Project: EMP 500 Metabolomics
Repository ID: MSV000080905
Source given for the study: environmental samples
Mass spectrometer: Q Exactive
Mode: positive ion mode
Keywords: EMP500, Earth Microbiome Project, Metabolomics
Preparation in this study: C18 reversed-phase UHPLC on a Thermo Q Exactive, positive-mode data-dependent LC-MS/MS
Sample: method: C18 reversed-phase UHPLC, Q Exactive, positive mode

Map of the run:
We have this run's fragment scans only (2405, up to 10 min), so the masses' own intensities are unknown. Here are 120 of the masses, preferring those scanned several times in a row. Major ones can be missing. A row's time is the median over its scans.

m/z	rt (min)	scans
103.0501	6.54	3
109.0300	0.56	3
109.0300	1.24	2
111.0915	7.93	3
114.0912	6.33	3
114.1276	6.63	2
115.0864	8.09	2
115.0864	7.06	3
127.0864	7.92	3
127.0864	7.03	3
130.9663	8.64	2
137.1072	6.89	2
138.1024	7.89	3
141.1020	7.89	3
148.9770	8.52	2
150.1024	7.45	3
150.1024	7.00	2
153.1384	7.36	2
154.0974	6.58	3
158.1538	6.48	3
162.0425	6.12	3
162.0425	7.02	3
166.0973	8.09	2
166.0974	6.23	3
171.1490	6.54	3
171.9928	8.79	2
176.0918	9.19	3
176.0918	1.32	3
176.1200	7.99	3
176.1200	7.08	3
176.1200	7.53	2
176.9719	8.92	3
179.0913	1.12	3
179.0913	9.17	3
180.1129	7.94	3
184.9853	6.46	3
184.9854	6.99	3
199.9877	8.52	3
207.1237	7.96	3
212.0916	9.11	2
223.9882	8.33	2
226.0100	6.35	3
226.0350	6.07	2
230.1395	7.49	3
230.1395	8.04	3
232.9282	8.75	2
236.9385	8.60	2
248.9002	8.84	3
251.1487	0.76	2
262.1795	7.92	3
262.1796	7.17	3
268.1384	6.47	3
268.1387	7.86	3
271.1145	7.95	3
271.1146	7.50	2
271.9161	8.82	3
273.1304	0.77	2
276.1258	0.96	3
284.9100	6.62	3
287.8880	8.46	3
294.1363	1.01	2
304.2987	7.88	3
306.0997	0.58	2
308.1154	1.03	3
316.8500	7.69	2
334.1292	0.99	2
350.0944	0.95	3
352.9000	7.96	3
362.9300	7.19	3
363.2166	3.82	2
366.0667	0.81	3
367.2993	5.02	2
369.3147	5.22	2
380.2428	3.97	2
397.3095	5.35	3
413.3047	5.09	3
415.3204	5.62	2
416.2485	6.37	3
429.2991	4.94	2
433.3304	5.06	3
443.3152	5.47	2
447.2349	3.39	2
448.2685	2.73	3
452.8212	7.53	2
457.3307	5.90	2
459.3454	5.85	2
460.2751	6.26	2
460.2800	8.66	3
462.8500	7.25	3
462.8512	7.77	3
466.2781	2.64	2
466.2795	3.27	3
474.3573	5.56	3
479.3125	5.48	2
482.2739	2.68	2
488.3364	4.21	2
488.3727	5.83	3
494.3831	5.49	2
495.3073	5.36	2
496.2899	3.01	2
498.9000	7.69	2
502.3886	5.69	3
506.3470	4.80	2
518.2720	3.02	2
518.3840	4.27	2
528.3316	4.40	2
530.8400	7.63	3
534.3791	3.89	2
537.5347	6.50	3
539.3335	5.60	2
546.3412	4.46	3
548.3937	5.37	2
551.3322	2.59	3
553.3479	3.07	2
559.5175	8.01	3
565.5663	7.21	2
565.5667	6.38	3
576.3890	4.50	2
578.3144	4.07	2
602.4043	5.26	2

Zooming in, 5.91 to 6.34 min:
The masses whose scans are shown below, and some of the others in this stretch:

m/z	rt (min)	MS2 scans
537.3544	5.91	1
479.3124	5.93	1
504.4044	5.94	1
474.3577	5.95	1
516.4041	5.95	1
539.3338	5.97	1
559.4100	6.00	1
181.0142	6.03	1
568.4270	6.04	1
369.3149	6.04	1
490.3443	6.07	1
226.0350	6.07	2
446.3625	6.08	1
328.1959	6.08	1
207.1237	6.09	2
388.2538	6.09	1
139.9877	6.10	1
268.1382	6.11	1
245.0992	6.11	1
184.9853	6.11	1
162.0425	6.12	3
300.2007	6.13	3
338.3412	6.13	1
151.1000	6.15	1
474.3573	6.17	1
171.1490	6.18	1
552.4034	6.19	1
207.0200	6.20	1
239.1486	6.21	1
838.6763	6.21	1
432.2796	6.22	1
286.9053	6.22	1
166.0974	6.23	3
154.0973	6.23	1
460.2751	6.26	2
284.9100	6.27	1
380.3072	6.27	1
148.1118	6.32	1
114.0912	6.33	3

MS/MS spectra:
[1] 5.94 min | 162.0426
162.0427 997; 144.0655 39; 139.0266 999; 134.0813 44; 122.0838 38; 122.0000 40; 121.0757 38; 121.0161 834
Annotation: Reads as calcium adduct ion (CaC2H10N4O2+). Confidence 0.67.

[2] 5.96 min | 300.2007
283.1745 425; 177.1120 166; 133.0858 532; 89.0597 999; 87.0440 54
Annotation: C12H26O7, seen as [M+NH4]+; assigned to Hexaethylene glycol, OCCOCCOCCOCCOCCOCCO. Confidence 0.95. Class: Organooxygen compounds.
Chance of each structure for C12H26O7 [M+NH4]+:
- 0.95 Hexaethylene glycol, OCCOCCOCCOCCOCCOCCO
- 0.05 something else
Peak assignments:
- 283.1745 = C12H27O7+ loss of NH3
- 133.0858 = C6H13O3+ from *CCOCCOCCO
- 89.0597 = C4H9O2+ from *CCOCCO
- 87.0440 = C4H7O2+

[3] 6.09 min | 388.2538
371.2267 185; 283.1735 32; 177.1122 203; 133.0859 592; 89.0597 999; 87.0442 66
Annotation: C16H34O9, seen as [M+NH4]+; assigned to Octaethylene glycol, OCCOCCOCCOCCOCCOCCOCCOCCO. Confidence 0.90. Class: Organooxygen compounds.
Chance of each structure for C16H34O9 [M+NH4]+:
- 0.90 Octaethylene glycol, OCCOCCOCCOCCOCCOCCOCCOCCO
- 0.10 something else
Peak assignments:
- 371.2267 = C16H35O9+ loss of NH3
- 177.1122 = C8H17O4+ from *CCOCCOCCOCCO
- 133.0859 = C6H13O3+ from *CCOCCOCCO
- 89.0597 = C4H9O2+ from *CCOCCO
- 87.0442 = C4H7O2+

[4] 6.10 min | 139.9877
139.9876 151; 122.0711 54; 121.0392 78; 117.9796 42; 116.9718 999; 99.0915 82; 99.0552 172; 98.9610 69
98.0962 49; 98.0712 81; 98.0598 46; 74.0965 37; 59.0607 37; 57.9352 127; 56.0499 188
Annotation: Reads as nickel adduct ion (NiC4H6N2+). Confidence 0.60.

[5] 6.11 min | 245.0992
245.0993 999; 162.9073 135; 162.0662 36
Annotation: Tentative composition C9H18NaO6+. Another ion of the same compound would help confirm this.

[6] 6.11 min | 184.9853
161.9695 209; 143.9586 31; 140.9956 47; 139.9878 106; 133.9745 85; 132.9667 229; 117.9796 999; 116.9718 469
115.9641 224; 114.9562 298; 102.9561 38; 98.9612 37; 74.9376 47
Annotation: Reads as inorganic or metal-containing ion. Confidence 0.80.

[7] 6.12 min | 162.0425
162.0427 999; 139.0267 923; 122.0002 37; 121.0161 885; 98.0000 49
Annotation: Ion formula C6H9KN3+; adduct and structure open. Another ion of the same compound would help confirm this.

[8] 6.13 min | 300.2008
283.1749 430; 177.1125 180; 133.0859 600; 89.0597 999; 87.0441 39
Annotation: C12H26O7, seen as [M+NH4]+; assigned to Hexaethylene glycol, OCCOCCOCCOCCOCCOCCO. Confidence 0.94. Class: Organooxygen compounds.
Chance of each structure for C12H26O7 [M+NH4]+:
- 0.94 Hexaethylene glycol, OCCOCCOCCOCCOCCOCCO
- 0.06 something else
Peak assignments:
- 283.1749 = C12H27O7+ loss of NH3
- 133.0859 = C6H13O3+ from *CCOCCOCCO
- 89.0597 = C4H9O2+ from *CCOCCO

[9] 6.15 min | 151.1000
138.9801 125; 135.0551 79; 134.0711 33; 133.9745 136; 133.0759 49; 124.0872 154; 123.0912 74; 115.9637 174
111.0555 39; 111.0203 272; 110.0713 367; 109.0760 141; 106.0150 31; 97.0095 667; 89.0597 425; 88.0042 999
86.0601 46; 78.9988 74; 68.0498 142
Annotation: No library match. No formula scored well. Fragments with one fitting formula: 68.0498 C4H6N+.

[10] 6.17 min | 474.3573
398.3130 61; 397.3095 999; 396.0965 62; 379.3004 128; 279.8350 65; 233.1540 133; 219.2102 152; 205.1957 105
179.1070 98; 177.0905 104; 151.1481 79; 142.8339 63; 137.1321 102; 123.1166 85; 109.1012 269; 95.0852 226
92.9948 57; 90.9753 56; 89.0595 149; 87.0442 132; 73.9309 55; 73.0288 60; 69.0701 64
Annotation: Ion C29H48NO4+, likely [M+NH4]+ of C29H44O4; structure open. Confidence 0.91. Class: Prenol lipids.
Chance of each structure for C29H44O4 [M+NH4]+:
- 0.24 CCC1(C)CCCC2(C)C1CCC1(C)C2CC(OC(C)=O)C2(C)C3=C(CCC12)C(C)OC3=O
- 0.76 something else
Peak assignments:
- 397.3095 = C27H41O2+ loss of C2H7NO2
- 379.3004 = C27H39O+
- 233.1540 = C15H21O2+
- 219.2102 = C16H27+
- 205.1957 = C15H25+
- 179.1070 = C11H15O2+
- 177.0905 = C11H13O2+
- 151.1481 = C11H19+
- 137.1321 = C10H17+
- 123.1166 = C9H15+
- 109.1012 = C8H13+
- 95.0852 = C7H11+
- 87.0442 = C4H7O2+
- 73.0288 = C3H5O2+
- 69.0701 = C5H9+

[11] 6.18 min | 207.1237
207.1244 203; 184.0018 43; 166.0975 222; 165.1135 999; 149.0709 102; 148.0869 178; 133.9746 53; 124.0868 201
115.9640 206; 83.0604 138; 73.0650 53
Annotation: Ion formula C10H15N4O+; adduct and structure open. Confidence 0.95.
Peak assignments:
- 207.1244 = C10H15N4O+ precursor
- 166.0975 = C8H12N3O+ loss of C2H3N
- 165.1135 = C8H13N4+ loss of C2H2O
- 149.0709 = C8H9N2O+ loss of C2H6N2
- 148.0869 = C8H10N3+ loss of C2H5NO
- 124.0868 = C6H10N3+ loss of C4H5NO
- 83.0604 = C4H7N2+
- 73.0650 = C4H9O+

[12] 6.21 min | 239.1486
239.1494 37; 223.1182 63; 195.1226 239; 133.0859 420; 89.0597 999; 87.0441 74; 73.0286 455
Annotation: Ion formula C10H23O6+; adduct and structure open. Confidence 1.00. Class: Organooxygen compounds.
Peak assignments:
- 239.1494 = C10H23O6+ precursor
- 223.1182 = C9H19O6+ loss of CH4
- 195.1226 = C8H19O5+ loss of C2H4O
- 133.0859 = C6H13O3+
- 89.0597 = C4H9O2+
- 87.0441 = C4H7O2+
- 73.0286 = C3H5O2+

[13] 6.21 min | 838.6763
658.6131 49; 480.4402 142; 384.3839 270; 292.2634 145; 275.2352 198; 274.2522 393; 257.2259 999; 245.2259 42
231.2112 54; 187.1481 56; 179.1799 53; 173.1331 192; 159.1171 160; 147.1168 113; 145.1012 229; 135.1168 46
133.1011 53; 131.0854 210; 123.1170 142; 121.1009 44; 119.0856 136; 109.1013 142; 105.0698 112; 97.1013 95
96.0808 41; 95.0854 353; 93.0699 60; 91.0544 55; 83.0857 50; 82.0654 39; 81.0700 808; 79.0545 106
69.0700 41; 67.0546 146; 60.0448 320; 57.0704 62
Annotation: Probably HexCer 43:3;O3, C49H91NO9, as [M+H]+. Confidence 0.84.
Peak assignments:
- 658.6131 = C43H80NO3+
- 480.4402 = C30H58NO3+
- 384.3839 = C24H50NO2+
- 292.2634 = C19H34NO+
- 274.2522 = C19H32N+
- 257.2259 = C19H29+
- 245.2259 = C18H29+
- 231.2112 = C17H27+
- 187.1481 = C14H19+
- 179.1799 = C13H23+
- 173.1331 = C13H17+
- 159.1171 = C12H15+
- 147.1168 = C11H15+
- 145.1012 = C11H13+
- 135.1168 = C10H15+
- 133.1011 = C10H13+
- 131.0854 = C10H11+
- 123.1170 = C9H15+
- 121.1009 = C9H13+
- 119.0856 = C9H11+
- 109.1013 = C8H13+
- 105.0698 = C8H9+
- 97.1013 = C7H13+
- 96.0808 = C6H10N+
- 95.0854 = C7H11+
- 93.0699 = C7H9+
- 91.0544 = C7H7+
- 83.0857 = C6H11+
- 81.0700 = C6H9+
- 79.0545 = C6H7+
- 69.0700 = C5H9+
- 67.0546 = C5H7+
- 60.0448 = C2H6NO+
- 57.0704 = C4H9+

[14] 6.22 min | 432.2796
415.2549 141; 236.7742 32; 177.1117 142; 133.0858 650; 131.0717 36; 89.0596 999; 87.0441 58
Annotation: [M+NH4]+ of C18H38O10, probably Nonaethylene glycol, OCCOCCOCCOCCOCCOCCOCCOCCOCCO. Confidence 0.88. Class: Organooxygen compounds.
Chance of each structure for C18H38O10 [M+NH4]+:
- 0.88 Nonaethylene glycol, OCCOCCOCCOCCOCCOCCOCCOCCOCCO
- 0.12 something else
Peak assignments:
- 415.2549 = C18H39O10+ loss of NH3
- 177.1117 = C8H17O4+ from *CCOCCOCCOCCO
- 133.0858 = C6H13O3+ from *CCOCCOCCO
- 89.0596 = C4H9O2+ from *CCOCCO
- 87.0441 = C4H7O2+

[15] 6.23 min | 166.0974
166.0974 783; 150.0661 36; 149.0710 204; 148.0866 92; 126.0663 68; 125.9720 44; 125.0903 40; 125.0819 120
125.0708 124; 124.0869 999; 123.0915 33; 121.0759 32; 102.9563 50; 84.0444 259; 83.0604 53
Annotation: Ion formula C8H12N3O+; adduct and structure open. Confidence 1.00.
Peak assignments:
- 166.0974 = C8H12N3O+ precursor
- 149.0710 = C8H9N2O+ loss of NH3
- 148.0866 = C8H10N3+ loss of H2O
- 126.0663 = C5H8N3O+ loss of C3H4
- 125.0708 = C6H9N2O+ loss of C2H3N
- 124.0869 = C6H10N3+ loss of C2H2O
- 84.0444 = C4H6NO+ loss of C4H6N2
- 83.0604 = C4H7N2+ loss of C4H5NO

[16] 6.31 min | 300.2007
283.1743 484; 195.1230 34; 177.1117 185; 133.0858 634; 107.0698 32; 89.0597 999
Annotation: C12H26O7, seen as [M+NH4]+; assigned to Hexaethylene glycol, OCCOCCOCCOCCOCCOCCO. Confidence 0.95. Class: Organooxygen compounds.
Chance of each structure for C12H26O7 [M+NH4]+:
- 0.95 Hexaethylene glycol, OCCOCCOCCOCCOCCOCCO
- 0.05 something else
Peak assignments:
- 283.1743 = C12H27O7+ loss of NH3
- 133.0858 = C6H13O3+ from *CCOCCOCCO
- 89.0597 = C4H9O2+ from *CCOCCO

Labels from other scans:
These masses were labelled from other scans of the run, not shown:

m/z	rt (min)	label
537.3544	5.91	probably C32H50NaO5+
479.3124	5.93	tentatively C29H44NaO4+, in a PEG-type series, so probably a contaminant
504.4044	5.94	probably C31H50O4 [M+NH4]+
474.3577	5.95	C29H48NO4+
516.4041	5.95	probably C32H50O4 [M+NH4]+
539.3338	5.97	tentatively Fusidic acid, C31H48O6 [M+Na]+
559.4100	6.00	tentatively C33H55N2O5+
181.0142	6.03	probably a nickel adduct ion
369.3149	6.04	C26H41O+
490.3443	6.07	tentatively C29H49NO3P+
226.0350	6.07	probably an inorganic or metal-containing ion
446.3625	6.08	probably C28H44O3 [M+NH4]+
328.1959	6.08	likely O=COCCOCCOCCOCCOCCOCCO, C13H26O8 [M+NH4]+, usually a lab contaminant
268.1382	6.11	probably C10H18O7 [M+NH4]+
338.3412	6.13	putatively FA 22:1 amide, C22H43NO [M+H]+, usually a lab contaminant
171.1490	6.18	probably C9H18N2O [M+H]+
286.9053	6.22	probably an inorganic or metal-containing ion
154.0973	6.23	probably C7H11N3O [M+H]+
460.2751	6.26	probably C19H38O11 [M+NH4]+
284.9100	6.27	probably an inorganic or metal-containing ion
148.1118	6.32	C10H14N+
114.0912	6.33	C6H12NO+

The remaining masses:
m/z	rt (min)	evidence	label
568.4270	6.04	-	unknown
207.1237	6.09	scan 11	C10H15N4O+
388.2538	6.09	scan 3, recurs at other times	Octaethylene glycol, C16H34O9 [M+NH4]+, usually a lab contaminant (perhaps background, or a peak's tail)
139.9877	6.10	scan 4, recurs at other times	probably a nickel adduct ion (perhaps background, or a peak's tail)
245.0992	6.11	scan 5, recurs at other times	tentatively C9H18NaO6+ (perhaps background, or a peak's tail)
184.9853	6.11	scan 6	probably an inorganic or metal-containing ion
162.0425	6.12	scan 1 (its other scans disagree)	probably a calcium adduct ion
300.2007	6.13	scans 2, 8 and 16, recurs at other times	Hexaethylene glycol, C12H26O7 [M+NH4]+, usually a lab contaminant (perhaps background, or a peak's tail)
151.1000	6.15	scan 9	unknown
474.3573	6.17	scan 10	probably C29H44O4 [M+NH4]+
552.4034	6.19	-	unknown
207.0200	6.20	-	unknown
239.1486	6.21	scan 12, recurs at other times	C10H23O6+ (perhaps background, or a peak's tail)
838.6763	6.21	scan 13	likely HexCer 43:3;O3, C49H91NO9 [M+H]+
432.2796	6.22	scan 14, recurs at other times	likely Nonaethylene glycol, C18H38O10 [M+NH4]+, usually a lab contaminant (perhaps background, or a peak's tail)
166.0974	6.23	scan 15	C8H12N3O+
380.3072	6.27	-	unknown